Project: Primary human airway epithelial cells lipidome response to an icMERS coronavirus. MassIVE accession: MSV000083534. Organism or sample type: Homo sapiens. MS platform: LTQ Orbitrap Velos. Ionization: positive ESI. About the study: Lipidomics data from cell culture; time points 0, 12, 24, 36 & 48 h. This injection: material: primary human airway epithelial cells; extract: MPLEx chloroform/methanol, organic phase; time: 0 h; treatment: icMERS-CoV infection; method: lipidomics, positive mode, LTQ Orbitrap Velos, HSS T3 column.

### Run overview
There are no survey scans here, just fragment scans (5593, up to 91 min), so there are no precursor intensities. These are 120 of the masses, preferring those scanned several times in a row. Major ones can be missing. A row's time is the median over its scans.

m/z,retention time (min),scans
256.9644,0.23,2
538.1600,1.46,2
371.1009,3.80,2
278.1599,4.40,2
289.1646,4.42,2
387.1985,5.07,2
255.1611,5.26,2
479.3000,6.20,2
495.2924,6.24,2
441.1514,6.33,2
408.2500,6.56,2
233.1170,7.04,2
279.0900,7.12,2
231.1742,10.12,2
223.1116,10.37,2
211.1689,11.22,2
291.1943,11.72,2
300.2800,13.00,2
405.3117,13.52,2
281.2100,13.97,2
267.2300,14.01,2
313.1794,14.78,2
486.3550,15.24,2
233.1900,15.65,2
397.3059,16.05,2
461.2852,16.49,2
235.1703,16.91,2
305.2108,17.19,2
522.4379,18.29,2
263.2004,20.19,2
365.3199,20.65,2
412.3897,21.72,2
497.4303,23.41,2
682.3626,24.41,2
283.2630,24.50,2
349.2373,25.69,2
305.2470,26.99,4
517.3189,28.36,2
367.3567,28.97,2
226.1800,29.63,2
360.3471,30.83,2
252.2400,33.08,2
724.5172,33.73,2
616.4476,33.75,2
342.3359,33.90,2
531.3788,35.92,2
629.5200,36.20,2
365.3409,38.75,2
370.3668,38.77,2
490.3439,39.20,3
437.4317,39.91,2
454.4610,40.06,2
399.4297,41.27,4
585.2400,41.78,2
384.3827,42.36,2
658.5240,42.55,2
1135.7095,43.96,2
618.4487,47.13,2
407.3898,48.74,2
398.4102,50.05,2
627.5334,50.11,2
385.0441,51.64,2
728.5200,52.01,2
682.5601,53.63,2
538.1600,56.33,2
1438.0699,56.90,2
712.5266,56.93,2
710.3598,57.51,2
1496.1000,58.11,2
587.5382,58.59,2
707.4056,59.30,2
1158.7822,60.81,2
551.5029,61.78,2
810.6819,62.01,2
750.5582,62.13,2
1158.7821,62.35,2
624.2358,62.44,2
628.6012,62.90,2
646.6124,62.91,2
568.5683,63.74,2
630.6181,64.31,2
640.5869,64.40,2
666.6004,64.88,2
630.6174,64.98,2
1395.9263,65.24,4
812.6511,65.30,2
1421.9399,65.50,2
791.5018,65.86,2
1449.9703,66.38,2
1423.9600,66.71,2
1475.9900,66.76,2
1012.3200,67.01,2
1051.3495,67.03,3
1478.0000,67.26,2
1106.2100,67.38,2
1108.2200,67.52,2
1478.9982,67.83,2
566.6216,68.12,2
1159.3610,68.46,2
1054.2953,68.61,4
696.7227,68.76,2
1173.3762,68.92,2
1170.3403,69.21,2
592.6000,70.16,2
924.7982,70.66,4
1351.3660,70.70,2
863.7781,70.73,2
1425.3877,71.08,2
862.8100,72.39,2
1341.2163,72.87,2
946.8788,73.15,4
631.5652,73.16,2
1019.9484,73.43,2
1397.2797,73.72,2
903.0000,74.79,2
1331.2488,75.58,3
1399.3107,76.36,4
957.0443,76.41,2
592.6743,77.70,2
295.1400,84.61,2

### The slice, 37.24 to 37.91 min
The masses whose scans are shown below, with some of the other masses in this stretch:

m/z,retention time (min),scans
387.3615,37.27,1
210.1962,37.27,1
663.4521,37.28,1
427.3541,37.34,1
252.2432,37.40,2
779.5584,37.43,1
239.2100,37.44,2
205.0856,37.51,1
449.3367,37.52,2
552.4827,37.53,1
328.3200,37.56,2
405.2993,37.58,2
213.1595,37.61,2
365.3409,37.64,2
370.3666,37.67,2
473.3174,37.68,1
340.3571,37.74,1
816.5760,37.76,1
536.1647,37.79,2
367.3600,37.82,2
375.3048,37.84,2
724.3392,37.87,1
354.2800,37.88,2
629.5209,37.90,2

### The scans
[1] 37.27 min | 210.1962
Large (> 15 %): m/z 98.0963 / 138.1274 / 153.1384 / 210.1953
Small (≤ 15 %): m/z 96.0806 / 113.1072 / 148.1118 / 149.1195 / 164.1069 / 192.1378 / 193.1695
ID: Likely formula C12H23N3 ([M+H]+, ion C12H24N3+). Confidence 0.85.
Peak assignments:
- 210.1953 C12H24N3+ precursor
- 193.1695 C12H21N2+ loss of NH3
- 153.1384 C9H17N2+ loss of C3H7N
- 138.1274 C9H16N+ loss of C3H8N2
- 113.1072 C6H13N2+ loss of C6H11N
- 98.0963 C6H12N+ loss of C6H12N2
- 96.0806 C6H10N+ loss of C6H14N2

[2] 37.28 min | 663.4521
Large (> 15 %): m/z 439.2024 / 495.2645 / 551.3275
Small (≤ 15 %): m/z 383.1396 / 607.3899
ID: [M+H]+ of Tris(2,4-di-tert-butylphenyl)phosphate (C42H63O4P); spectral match. O(c1ccc(C(C)(C)C)cc1C(C)(C)C)P(=O)(Oc1ccc(C(C)(C)C)cc1C(C)(C)C)Oc1ccc(C(C)(C)C)cc1C(C)(C)C.
Peak assignments:
- 607.3899 C38H56O4P+ loss of C4H8
- 551.3275 C34H48O4P+ loss of C8H16
- 495.2645 C30H40O4P+ loss of C12H24
- 439.2024 C26H32O4P+
- 383.1396 C22H24O4P+

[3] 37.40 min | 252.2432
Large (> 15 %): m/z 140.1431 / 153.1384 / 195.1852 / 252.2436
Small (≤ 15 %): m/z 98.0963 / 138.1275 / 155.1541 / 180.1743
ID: Likely formula C15H29N3 ([M+H]+, ion C15H30N3+). Confidence 0.98.
Peak assignments:
- 252.2436 C15H30N3+ precursor
- 195.1852 C12H23N2+ loss of C3H7N
- 180.1743 C12H22N+ loss of C3H8N2
- 155.1541 C9H19N2+ loss of C6H11N
- 153.1384 C9H17N2+ loss of C6H13N
- 140.1431 C9H18N+ loss of C6H12N2
- 138.1275 C9H16N+ loss of C6H14N2
- 98.0963 C6H12N+ loss of C9H18N2

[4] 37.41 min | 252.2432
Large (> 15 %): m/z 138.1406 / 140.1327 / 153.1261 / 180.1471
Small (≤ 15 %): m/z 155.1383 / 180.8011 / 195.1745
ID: Composition C15H30N3+; not identified further. This scan alone may not settle the call. Much of the strong signal is not assigned to this ion.

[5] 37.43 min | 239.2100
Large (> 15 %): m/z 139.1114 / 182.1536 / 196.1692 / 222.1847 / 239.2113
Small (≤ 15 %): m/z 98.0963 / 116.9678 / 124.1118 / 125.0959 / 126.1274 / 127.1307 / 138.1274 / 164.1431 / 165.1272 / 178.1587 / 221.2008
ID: Likely formula C14H26N2O ([M+H]+, ion C14H27N2O+). Confidence 0.72.
Peak assignments:
- 239.2113 C14H27N2O+ precursor
- 222.1847 C14H24NO+ loss of NH3
- 221.2008 C14H25N2+ loss of H2O
- 196.1692 C12H22NO+ loss of C2H5N
- 182.1536 C11H20NO+ loss of C3H7N
- 178.1587 C12H20N+ loss of C2H7NO
- 165.1272 C11H17O+ loss of C3H10N2
- 164.1431 C11H18N+ loss of C3H9NO
- 139.1114 C9H15O+ loss of C5H12N2
- 138.1274 C9H16N+ loss of C5H11NO
- 126.1274 C8H16N+ loss of C6H11NO
- 125.0959 C8H13O+ loss of C6H14N2
- 124.1118 C8H14N+ loss of C6H13NO
- 98.0963 C6H12N+ loss of C8H15NO

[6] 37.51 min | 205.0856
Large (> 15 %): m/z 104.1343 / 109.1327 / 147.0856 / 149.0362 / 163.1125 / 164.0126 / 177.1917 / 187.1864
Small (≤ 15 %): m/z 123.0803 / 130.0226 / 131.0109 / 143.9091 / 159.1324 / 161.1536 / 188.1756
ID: Low-mass fragments fit 123.0803 C8H11O+.

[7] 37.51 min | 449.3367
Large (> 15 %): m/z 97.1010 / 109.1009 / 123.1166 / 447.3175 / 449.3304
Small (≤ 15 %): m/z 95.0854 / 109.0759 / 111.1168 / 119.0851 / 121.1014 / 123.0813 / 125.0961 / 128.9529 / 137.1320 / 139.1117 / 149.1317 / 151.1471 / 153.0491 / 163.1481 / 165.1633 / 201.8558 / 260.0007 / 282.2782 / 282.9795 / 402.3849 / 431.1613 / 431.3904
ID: Low-mass fragments fit 165.1633 C12H21+, 163.1481 C12H19+, 149.1317 C11H17+, 139.1117 C9H15O+, 137.1320 C10H17+, 125.0961 C8H13O+, 123.1166 C9H15+, 121.1014 C9H13+, 119.0851 C9H11+, 111.1168 C8H15+, 109.1009 C8H13+, 109.0759 C6H9N2+, 97.1010 C7H13+, 95.0854 C7H11+.

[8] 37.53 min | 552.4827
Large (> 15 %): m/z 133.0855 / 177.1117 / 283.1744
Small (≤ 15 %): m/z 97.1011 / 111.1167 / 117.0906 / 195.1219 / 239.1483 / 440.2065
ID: [M+NH4]+ of C30H62O7; a weak lead is CCCCCCCCCCCCCCCCCCOCCOCCOCCOCCOCCOCCO or something close to it. Confidence 0.55.
Peak assignments:
- 283.1744 C12H27O7+
- 239.1483 C10H23O6+
- 195.1219 C8H19O5+
- 117.0906 C6H13O2+
- 111.1167 C8H15+
- 97.1011 C7H13+

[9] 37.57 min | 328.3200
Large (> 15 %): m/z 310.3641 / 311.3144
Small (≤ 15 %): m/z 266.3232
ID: Best ion formula, uncertain: C20H42NO2+. Much of the strong signal is not assigned to this ion.

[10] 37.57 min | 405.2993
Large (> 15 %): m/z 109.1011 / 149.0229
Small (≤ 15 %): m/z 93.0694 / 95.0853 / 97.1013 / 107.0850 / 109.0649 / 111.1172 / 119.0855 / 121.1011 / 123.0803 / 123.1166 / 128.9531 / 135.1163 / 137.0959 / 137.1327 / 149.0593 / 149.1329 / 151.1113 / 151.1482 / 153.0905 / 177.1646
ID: Best ion formula, uncertain: C25H41O4+. This scan alone may not settle the call. Confidence 0.77.
Peak assignments:
- 153.0905 C9H13O2+
- 151.1482 C11H19+
- 151.1113 C10H15O+
- 149.1329 C11H17+
- 149.0593 C9H9O2+
- 149.0229 C8H5O3+
- 137.1327 C10H17+
- 137.0959 C9H13O+
- 135.1163 C10H15+
- 123.1166 C9H15+
- 123.0803 C8H11O+
- 121.1011 C9H13+
- 119.0855 C9H11+
- 111.1172 C8H15+
- 109.1011 C8H13+
- 109.0649 C7H9O+
- 107.0850 C8H11+
- 97.1013 C7H13+
- 95.0853 C7H11+
- 93.0694 C7H9+

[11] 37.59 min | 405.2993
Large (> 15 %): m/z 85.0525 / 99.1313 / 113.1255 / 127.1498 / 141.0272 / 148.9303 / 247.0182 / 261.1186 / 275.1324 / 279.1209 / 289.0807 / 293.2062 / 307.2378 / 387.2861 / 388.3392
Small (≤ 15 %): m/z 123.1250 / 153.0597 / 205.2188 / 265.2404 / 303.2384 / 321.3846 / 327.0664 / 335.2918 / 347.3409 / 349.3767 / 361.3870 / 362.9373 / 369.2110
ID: Best ion formula, uncertain: C25H41O4+. This scan alone may not settle the call. Much of the strong signal is not assigned to this ion.

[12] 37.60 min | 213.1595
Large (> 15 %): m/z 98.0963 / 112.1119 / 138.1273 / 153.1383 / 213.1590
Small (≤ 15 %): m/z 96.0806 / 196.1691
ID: Composition C11H21N2O2+; not identified further. Confidence 0.99.
Peak assignments:
- 213.1590 C11H21N2O2+ precursor
- 153.1383 C9H17N2+ loss of C2H4O2
- 138.1273 C9H16N+ loss of C2H5NO2
- 112.1119 C7H14N+ loss of C4H7NO2
- 98.0963 C6H12N+ loss of C5H9NO2
- 96.0806 C6H10N+ loss of C5H11NO2

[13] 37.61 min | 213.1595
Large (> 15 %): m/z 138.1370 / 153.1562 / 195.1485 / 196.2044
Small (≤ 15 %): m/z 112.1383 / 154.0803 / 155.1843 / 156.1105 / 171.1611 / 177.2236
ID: Best ion formula, uncertain: C11H21N2O2+. Much of the strong signal is not assigned to this ion.

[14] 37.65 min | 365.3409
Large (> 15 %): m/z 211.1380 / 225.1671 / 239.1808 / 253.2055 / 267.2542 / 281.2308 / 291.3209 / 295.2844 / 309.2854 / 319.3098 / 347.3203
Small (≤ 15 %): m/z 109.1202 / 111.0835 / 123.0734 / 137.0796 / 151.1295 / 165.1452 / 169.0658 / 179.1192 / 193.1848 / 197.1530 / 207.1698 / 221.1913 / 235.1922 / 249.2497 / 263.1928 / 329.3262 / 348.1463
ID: Composition C24H45O2+; not identified further. This scan alone may not settle the call. Much of the strong signal is not assigned to this ion.

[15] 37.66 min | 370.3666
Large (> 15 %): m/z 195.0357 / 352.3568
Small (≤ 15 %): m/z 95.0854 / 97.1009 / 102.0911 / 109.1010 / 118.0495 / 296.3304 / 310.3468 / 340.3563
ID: Likely formula C23H47NO2 ([M+H]+, ion C23H48NO2+). Confidence 0.79.
Peak assignments:
- 352.3568 C23H46NO+ loss of H2O
- 340.3563 C22H46NO+ loss of CH2O
- 310.3468 C21H44N+ loss of C2H4O2
- 296.3304 C20H42N+ loss of C3H6O2
- 109.1010 C8H13+
- 102.0911 C5H12NO+
- 97.1009 C7H13+
- 95.0854 C7H11+

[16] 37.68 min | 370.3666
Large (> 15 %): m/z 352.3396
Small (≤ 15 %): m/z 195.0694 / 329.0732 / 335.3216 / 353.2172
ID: Composition C23H48NO2+; not identified further. This scan alone may not settle the call. Much of the strong signal is not assigned to this ion.

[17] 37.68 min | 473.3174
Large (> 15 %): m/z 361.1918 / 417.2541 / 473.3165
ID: Likely formula C29H45O3P ([M+H]+, ion C29H46O3P+). Confidence 0.70.
Peak assignments:
- 473.3165 C29H46O3P+ precursor
- 417.2541 C25H38O3P+ loss of C4H8
- 361.1918 C21H30O3P+ loss of C8H16

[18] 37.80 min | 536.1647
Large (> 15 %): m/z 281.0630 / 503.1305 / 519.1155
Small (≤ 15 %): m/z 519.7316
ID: Likely siloxane background ion. This scan alone may not settle the call. Confidence 0.93.

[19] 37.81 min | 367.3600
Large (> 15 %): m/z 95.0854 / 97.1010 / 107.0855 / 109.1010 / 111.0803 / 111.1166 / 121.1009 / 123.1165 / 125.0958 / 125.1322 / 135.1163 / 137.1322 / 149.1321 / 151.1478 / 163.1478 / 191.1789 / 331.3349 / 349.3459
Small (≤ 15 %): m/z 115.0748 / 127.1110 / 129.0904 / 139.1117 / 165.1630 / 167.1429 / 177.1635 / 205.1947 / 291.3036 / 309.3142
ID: Low-mass fragments fit 167.1429 C11H19O+, 165.1630 C12H21+, 163.1478 C12H19+, 151.1478 C11H19+, 149.1321 C11H17+, 139.1117 C9H15O+, 137.1322 C10H17+, 135.1163 C10H15+, 125.1322 C9H17+, 125.0958 C8H13O+, 123.1165 C9H15+, 121.1009 C9H13+, 111.1166 C8H15+, 111.0803 C7H11O+, 109.1010 C8H13+, 107.0855 C8H11+, 97.1010 C7H13+, 95.0854 C7H11+.

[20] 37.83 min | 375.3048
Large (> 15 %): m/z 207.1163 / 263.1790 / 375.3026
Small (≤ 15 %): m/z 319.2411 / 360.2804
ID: Best ion formula, uncertain: C28H39+. Confidence 0.75.
Peak assignments:
- 375.3026 C28H39+ precursor
- 319.2411 C24H31+ loss of C4H8
- 263.1790 C20H23+ loss of C8H16
- 207.1163 C16H15+ loss of C12H24

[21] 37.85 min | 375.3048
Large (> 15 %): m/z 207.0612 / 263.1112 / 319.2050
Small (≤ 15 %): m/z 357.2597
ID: Best ion formula, uncertain: C28H39+. This scan alone may not settle the call. Much of the strong signal is not assigned to this ion.

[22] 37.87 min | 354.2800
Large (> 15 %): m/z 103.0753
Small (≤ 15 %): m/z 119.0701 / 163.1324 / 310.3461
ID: Low-mass fragments fit 163.1324 C8H19O3+, 119.0701 C5H11O3+, 103.0753 C5H11O2+.

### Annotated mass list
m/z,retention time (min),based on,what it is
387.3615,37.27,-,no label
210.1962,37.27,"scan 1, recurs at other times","probably C12H23N3 [M+H]+ (perhaps background, or a peak's tail)"
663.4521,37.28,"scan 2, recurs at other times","putatively Tris(2,4-di-tert-butylphenyl)phosphate, C42H63O4P [M+H]+, usually a lab contaminant (perhaps background, or a peak's tail)"
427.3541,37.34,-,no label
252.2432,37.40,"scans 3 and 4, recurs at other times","probably C15H29N3 [M+H]+ (perhaps background, or a peak's tail)"
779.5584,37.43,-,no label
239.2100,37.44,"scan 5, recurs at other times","probably C14H26N2O [M+H]+ (perhaps background, or a peak's tail)"
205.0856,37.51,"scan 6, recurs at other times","no label (perhaps background, or a peak's tail)"
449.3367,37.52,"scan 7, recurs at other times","no label (perhaps background, or a peak's tail)"
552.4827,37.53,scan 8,"tentatively CCCCCCCCCCCCCCCCCCOCCOCCOCCOCCOCCOCCO or an isomer, C30H62O7 [M+NH4]+, usually a lab contaminant"
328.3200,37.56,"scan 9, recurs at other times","tentatively C20H42NO2+ (the spectrum may be mixed) (perhaps background, or a peak's tail)"
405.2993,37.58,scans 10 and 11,tentatively C25H41O4+
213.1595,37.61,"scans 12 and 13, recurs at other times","C11H21N2O2+ (perhaps background, or a peak's tail)"
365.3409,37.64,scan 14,probably C24H45O2+ (the spectrum may be mixed)
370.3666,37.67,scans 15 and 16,probably C23H47NO2 [M+H]+
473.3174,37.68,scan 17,probably C29H45O3P [M+H]+
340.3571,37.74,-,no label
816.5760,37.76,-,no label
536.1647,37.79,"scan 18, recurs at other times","probably a siloxane background ion (perhaps background, or a peak's tail)"
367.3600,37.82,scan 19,no label
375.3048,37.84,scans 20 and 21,tentatively C28H39+
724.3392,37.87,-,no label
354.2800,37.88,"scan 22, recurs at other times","no label (perhaps background, or a peak's tail)"
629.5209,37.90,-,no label